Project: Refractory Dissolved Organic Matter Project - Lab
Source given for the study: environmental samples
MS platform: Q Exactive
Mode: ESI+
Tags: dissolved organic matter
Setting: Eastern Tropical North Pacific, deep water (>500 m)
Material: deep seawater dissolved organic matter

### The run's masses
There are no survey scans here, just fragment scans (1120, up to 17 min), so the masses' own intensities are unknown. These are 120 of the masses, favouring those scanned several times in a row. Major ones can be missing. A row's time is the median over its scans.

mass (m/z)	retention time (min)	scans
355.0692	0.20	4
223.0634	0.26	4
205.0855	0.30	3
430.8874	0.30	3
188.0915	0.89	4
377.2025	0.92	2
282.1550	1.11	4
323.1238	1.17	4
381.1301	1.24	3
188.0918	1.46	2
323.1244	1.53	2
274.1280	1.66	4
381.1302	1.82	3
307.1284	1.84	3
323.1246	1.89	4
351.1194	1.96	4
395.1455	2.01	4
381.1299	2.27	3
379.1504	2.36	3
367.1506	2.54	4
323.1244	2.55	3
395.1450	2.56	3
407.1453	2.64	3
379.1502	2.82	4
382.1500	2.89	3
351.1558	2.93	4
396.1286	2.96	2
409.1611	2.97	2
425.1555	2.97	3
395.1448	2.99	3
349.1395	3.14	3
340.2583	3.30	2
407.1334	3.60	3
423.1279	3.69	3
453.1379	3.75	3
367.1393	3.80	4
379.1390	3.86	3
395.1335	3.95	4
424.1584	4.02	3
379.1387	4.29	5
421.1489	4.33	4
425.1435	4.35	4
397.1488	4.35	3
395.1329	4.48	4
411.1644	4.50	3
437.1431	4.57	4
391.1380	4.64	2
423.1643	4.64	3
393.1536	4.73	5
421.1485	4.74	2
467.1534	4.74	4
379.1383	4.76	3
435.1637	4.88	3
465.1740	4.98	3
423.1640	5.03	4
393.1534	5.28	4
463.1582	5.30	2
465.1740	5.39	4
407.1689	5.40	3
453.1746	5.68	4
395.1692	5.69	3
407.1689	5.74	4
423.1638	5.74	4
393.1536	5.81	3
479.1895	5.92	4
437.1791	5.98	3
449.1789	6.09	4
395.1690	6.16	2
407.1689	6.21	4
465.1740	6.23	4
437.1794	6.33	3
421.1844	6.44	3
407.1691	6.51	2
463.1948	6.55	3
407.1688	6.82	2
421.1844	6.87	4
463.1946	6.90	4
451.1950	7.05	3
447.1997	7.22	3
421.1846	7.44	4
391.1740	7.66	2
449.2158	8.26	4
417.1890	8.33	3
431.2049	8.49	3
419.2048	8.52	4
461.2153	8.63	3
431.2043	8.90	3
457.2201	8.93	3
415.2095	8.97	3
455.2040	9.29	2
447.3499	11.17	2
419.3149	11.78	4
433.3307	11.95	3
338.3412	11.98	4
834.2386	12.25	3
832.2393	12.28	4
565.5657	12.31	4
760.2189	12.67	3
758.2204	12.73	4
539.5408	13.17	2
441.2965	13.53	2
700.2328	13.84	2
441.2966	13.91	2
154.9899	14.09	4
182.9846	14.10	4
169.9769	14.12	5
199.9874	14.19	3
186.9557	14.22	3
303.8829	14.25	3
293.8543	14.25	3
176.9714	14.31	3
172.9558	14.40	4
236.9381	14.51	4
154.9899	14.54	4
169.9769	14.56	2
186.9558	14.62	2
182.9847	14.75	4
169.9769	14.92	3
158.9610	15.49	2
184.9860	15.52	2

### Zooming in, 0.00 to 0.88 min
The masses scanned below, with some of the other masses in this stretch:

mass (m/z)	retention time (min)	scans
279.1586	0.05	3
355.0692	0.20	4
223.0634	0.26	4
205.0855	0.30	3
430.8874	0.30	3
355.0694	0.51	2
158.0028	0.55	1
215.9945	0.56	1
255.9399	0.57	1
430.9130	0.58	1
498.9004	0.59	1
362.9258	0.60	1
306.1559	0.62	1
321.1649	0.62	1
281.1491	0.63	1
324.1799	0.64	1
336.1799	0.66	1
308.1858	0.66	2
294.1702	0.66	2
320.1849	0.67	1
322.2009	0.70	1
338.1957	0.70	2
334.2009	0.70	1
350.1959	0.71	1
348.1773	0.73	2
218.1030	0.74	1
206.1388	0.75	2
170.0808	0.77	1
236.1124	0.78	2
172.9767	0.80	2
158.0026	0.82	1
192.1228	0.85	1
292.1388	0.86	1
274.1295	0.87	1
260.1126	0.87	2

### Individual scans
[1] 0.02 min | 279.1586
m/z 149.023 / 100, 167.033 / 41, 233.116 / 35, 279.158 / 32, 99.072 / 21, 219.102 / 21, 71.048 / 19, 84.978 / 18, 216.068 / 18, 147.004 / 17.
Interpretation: Composition C16H23O4+; not identified further. Likely class: Benzene and substituted derivatives.
Peak formulas, by exact mass: m/z 71.048 C4H7O+; m/z 149.023 C8H5O3+; m/z 167.033 C8H7O4+; m/z 233.116 C14H17O3+ loss of C2H6O; m/z 279.158 C16H23O4+ (precursor)
Possible structures for C16H22O4 [M+H]+ (probability): Diisobutyl phthalate, CC(C)COC(=O)c1ccccc1C(=O)OCC(C)C, p=11%; 2-Methyl butyl propyl phthalate, CCCOC(=O)c1ccccc1C(=O)OCC(C)CC, p=7%; Octyl hydrogen phthalate, CCCCCCCCOC(=O)c1ccccc1C(=O)O, p=6%; something else, p=76%

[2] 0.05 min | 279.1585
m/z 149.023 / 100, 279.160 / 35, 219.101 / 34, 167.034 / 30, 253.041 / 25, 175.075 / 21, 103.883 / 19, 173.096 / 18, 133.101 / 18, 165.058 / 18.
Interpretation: Composition C16H23O4+; not identified further. Likely class: Benzene and substituted derivatives.
Peak formulas, by exact mass: m/z 133.101 C10H13+; m/z 149.023 C8H5O3+; m/z 167.034 C8H7O4+; m/z 173.096 C12H13O+; m/z 175.075 C11H11O2+; m/z 219.101 C13H15O3+ loss of C3H8O; m/z 279.160 C16H23O4+ (precursor)
Possible structures for C16H22O4 [M+H]+ (probability): Diisobutyl phthalate, CC(C)COC(=O)c1ccccc1C(=O)OCC(C)C, p=11%; 2-Methyl butyl propyl phthalate, CCCOC(=O)c1ccccc1C(=O)OCC(C)CC, p=5%; Octyl hydrogen phthalate, CCCCCCCCOC(=O)c1ccccc1C(=O)O, p=5%; something else, p=79%

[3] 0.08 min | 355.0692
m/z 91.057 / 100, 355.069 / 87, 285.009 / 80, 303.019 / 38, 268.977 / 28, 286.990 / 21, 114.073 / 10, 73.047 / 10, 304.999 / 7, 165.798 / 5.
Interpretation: Reads as siloxane background ion. This scan alone may not settle the call.

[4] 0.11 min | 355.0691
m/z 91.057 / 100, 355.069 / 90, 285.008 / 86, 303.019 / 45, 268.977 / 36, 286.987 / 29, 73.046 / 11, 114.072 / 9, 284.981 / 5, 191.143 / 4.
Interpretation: Reads as siloxane background ion. This scan alone may not settle the call.

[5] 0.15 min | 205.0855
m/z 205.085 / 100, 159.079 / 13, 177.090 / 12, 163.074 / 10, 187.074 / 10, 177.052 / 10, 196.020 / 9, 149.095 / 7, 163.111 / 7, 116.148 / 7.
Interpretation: Ion formula probably C12H13O3+.

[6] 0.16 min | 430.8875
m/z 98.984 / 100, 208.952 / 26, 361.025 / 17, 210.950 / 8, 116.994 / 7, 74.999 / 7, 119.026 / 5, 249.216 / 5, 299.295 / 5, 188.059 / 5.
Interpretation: Reads as inorganic or metal-containing ion.

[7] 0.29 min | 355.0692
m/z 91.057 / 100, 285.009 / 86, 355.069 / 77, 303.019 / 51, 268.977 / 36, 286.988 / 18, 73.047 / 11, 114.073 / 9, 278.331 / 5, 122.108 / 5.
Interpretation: Reads as siloxane background ion. This scan alone may not settle the call.

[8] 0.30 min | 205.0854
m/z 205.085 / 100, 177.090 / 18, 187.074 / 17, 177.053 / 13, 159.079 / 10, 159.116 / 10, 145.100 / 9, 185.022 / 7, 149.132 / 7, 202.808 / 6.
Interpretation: Composition C12H13O3+; not identified further.
Peak formulas, by exact mass: m/z 159.079 C11H11O+ loss of CH2O2; m/z 177.053 C10H9O3+ loss of C2H4; m/z 177.090 C11H13O2+ loss of CO; m/z 187.074 C12H11O2+ loss of H2O; m/z 205.085 C12H13O3+ (precursor)

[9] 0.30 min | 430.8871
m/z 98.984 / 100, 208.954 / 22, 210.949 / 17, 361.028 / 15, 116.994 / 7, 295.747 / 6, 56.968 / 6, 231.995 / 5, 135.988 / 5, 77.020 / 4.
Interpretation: Reads as inorganic or metal-containing ion.

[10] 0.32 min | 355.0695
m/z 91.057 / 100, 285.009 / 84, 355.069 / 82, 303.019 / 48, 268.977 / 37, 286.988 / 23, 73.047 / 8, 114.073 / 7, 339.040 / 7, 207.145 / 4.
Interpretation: Reads as siloxane background ion. This scan alone may not settle the call.

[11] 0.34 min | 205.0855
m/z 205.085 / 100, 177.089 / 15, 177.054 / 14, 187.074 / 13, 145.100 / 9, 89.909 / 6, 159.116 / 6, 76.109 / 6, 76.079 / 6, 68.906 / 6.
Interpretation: Ion formula probably C12H13O3+.

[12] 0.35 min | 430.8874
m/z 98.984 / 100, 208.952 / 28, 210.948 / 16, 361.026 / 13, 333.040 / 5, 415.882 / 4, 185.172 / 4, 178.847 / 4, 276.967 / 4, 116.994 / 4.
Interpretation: Reads as inorganic or metal-containing ion.

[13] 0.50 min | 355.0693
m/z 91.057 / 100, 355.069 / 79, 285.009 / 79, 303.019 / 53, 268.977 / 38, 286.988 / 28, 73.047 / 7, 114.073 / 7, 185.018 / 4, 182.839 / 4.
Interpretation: Reads as siloxane background ion. This scan alone may not settle the call.

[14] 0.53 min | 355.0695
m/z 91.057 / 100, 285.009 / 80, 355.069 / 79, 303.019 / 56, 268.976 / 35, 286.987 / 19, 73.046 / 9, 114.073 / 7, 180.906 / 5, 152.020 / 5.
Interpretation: Reads as siloxane background ion. This scan alone may not settle the call.

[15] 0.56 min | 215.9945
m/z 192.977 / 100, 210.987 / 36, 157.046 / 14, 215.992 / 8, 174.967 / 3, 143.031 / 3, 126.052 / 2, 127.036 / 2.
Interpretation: Reads as inorganic or metal-containing ion.

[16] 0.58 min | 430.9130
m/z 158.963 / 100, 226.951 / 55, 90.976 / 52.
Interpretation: Reads as salt cluster ion.

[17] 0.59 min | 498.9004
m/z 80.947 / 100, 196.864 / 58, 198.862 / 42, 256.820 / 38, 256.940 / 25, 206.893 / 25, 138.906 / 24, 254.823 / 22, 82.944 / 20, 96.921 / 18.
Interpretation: Reads as salt cluster ion.

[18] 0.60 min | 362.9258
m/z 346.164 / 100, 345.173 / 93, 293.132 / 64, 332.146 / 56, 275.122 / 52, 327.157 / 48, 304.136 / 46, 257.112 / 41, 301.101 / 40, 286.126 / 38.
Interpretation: Reads as salt cluster ion. This scan alone may not settle the call.

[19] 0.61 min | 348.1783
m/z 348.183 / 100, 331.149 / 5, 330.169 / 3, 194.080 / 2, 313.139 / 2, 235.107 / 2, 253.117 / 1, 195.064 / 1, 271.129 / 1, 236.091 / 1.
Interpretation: Unassigned.

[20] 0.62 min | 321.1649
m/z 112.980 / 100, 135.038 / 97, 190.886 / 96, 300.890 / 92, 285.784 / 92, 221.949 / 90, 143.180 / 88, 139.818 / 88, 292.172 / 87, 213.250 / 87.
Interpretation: Ion formula probably C13H25N2O7+. Another ion of the same compound would help confirm this.

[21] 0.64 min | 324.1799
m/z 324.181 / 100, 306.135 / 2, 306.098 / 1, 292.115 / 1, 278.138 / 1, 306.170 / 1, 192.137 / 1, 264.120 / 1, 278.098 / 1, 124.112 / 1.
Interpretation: Ion formula probably C17H26NO5+. This scan alone may not settle the call.

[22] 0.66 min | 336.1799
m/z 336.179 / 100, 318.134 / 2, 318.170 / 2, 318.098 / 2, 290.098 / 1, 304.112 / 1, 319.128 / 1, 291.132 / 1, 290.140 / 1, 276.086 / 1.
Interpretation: Ion formula probably C18H26NO5+. Another ion of the same compound would help confirm this.

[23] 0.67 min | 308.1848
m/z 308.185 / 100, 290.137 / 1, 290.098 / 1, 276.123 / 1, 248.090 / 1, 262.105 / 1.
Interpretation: Ion formula probably C17H26NO4+. This scan alone may not settle the call.

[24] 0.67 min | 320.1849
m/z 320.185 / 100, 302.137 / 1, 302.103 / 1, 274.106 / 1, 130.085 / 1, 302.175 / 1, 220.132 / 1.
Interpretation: Ion formula probably C18H26NO4+. This scan alone may not settle the call.

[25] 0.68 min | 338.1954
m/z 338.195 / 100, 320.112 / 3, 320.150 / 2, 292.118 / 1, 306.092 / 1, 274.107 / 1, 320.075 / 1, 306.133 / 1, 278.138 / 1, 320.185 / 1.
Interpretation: Ion formula probably C18H28NO5+. Another ion of the same compound would help confirm this.

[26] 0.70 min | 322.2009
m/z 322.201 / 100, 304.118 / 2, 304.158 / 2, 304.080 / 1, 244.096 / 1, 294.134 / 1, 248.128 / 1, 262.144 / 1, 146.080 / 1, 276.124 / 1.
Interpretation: Ion formula probably C18H28NO4+. This scan alone may not settle the call.

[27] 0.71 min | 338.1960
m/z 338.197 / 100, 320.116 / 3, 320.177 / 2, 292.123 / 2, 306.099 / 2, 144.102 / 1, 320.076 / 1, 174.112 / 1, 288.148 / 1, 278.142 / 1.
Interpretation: Ion formula probably C18H28NO5+. Another ion of the same compound would help confirm this.

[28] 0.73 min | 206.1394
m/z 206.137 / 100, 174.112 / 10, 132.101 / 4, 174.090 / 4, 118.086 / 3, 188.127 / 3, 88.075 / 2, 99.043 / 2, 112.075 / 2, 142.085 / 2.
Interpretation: Composition C9H20NO4+; not identified further.
Peak formulas, by exact mass: m/z 88.075 C4H10NO+; m/z 99.043 C5H7O2+; m/z 112.075 C6H10NO+; m/z 118.086 C5H12NO2+ loss of C4H8O2; m/z 132.101 C6H14NO2+ loss of C3H6O2; m/z 142.085 C7H12NO2+; m/z 174.112 C8H16NO3+ loss of CH4O; m/z 188.127 C9H18NO3+ loss of H2O; m/z 206.137 C9H20NO4+ (precursor)
Possible structures for C9H19NO4 [M+H]+ (probability): 4-(dimethylamino)-2-methoxy-6-methyloxane-3,5-diol, COC1OC(C)C(O)C(N(C)C)C1O, p=17%; something else, p=83%

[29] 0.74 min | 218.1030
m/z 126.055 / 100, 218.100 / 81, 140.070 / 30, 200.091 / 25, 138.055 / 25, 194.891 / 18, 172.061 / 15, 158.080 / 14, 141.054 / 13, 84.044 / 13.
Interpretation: Precursor loses H2O to 200.091, C2H6O to 172.061. Low-mass fragments fit 158.080 C7H12NO3+, 141.054 C7H9O3+, 126.055 C6H8NO2+, 84.044 C4H6NO+.

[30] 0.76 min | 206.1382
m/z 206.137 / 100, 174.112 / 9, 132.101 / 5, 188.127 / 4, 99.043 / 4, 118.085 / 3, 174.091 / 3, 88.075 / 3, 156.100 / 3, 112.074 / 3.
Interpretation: Composition C9H20NO4+; not identified further.
Peak formulas, by exact mass: m/z 88.075 C4H10NO+; m/z 99.043 C5H7O2+; m/z 112.074 C6H10NO+; m/z 118.085 C5H12NO2+ loss of C4H8O2; m/z 132.101 C6H14NO2+ loss of C3H6O2; m/z 174.112 C8H16NO3+ loss of CH4O; m/z 188.127 C9H18NO3+ loss of H2O; m/z 206.137 C9H20NO4+ (precursor)
Possible structures for C9H19NO4 [M+H]+ (probability): 4-(dimethylamino)-2-methoxy-6-methyloxane-3,5-diol, COC1OC(C)C(O)C(N(C)C)C1O, p=16%; something else, p=84%

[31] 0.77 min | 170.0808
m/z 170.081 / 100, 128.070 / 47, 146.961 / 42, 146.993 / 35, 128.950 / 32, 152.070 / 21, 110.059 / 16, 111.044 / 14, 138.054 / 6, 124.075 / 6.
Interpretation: Composition C8H12NO3+; not identified further.
Peak formulas, by exact mass: m/z 110.059 C6H8NO+ loss of C2H4O2; m/z 111.044 C6H7O2+ loss of C2H5NO; m/z 124.075 C7H10NO+ loss of CH2O2; m/z 128.070 C6H10NO2+ loss of C2H2O; m/z 138.054 C7H8NO2+ loss of CH4O; m/z 152.070 C8H10NO2+ loss of H2O; m/z 170.081 C8H12NO3+ (precursor)

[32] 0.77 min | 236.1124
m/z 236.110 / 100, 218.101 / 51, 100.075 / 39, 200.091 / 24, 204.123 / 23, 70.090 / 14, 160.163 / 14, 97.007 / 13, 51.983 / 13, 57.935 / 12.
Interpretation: Composition C9H18NO6+; not identified further.
Peak formulas, by exact mass: m/z 100.075 C5H10NO+; m/z 200.091 C9H14NO4+ loss of 2 H2O; m/z 218.101 C9H16NO5+ loss of H2O; m/z 236.110 C9H18NO6+ (precursor)

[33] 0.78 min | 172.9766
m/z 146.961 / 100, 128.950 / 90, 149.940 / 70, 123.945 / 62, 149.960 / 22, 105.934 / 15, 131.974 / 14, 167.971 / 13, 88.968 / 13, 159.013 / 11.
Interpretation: Reads as inorganic or metal-containing ion.

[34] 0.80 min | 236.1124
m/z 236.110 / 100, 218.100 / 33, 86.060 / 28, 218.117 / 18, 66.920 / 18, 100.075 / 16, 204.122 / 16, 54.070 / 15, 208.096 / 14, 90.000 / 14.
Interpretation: Ion formula probably C9H18NO6+.

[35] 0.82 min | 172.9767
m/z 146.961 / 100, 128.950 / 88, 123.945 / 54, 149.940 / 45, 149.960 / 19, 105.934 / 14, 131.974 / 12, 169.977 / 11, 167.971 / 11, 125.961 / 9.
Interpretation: Reads as inorganic or metal-containing ion.

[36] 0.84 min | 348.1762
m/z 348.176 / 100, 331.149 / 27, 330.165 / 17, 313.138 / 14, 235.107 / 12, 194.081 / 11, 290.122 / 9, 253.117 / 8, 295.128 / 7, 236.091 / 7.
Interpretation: Ion formula probably C14H26N3O7+.
Peak formulas, by exact mass: m/z 235.107 C12H15N2O3+; m/z 236.091 C12H14NO4+; m/z 253.117 C12H17N2O4+; m/z 290.122 C12H20NO7+ loss of C2H6N2; m/z 295.128 C14H19N2O5+ loss of 2 H2O + NH3; m/z 313.138 C14H21N2O6+ loss of H2O + NH3; m/z 330.165 C14H24N3O6+ loss of H2O; m/z 331.149 C14H23N2O7+ loss of NH3; m/z 348.176 C14H26N3O7+ (precursor)

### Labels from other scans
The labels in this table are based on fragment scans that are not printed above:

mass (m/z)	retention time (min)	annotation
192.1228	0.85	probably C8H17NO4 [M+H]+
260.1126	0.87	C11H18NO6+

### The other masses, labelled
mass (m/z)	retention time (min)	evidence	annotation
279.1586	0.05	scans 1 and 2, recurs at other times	C16H23O4+ (perhaps background, or a peak's tail)
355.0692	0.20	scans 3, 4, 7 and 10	probably a siloxane background ion
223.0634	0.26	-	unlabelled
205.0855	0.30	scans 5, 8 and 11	tentatively C12H13O3+
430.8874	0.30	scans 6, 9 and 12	probably an inorganic or metal-containing ion
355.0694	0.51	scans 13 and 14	probably a siloxane background ion
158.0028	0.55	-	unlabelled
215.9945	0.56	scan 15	probably an inorganic or metal-containing ion
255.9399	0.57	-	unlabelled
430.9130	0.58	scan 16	probably a salt cluster ion
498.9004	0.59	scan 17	probably a salt cluster ion
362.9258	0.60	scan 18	probably a salt cluster ion
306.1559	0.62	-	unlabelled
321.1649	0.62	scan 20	tentatively C13H25N2O7+
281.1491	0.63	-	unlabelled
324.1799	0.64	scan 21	tentatively C17H26NO5+
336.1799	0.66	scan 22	tentatively C18H26NO5+
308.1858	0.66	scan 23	tentatively C17H26NO4+
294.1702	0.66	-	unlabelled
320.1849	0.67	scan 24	tentatively C18H26NO4+
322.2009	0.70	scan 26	tentatively C18H28NO4+
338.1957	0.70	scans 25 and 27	tentatively C18H28NO5+
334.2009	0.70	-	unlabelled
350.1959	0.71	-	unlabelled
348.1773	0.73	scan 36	tentatively C14H26N3O7+
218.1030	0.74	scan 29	unlabelled
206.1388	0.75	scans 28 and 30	C9H20NO4+
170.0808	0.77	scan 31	C8H12NO3+
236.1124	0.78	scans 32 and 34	C9H18NO6+
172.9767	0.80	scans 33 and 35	probably an inorganic or metal-containing ion
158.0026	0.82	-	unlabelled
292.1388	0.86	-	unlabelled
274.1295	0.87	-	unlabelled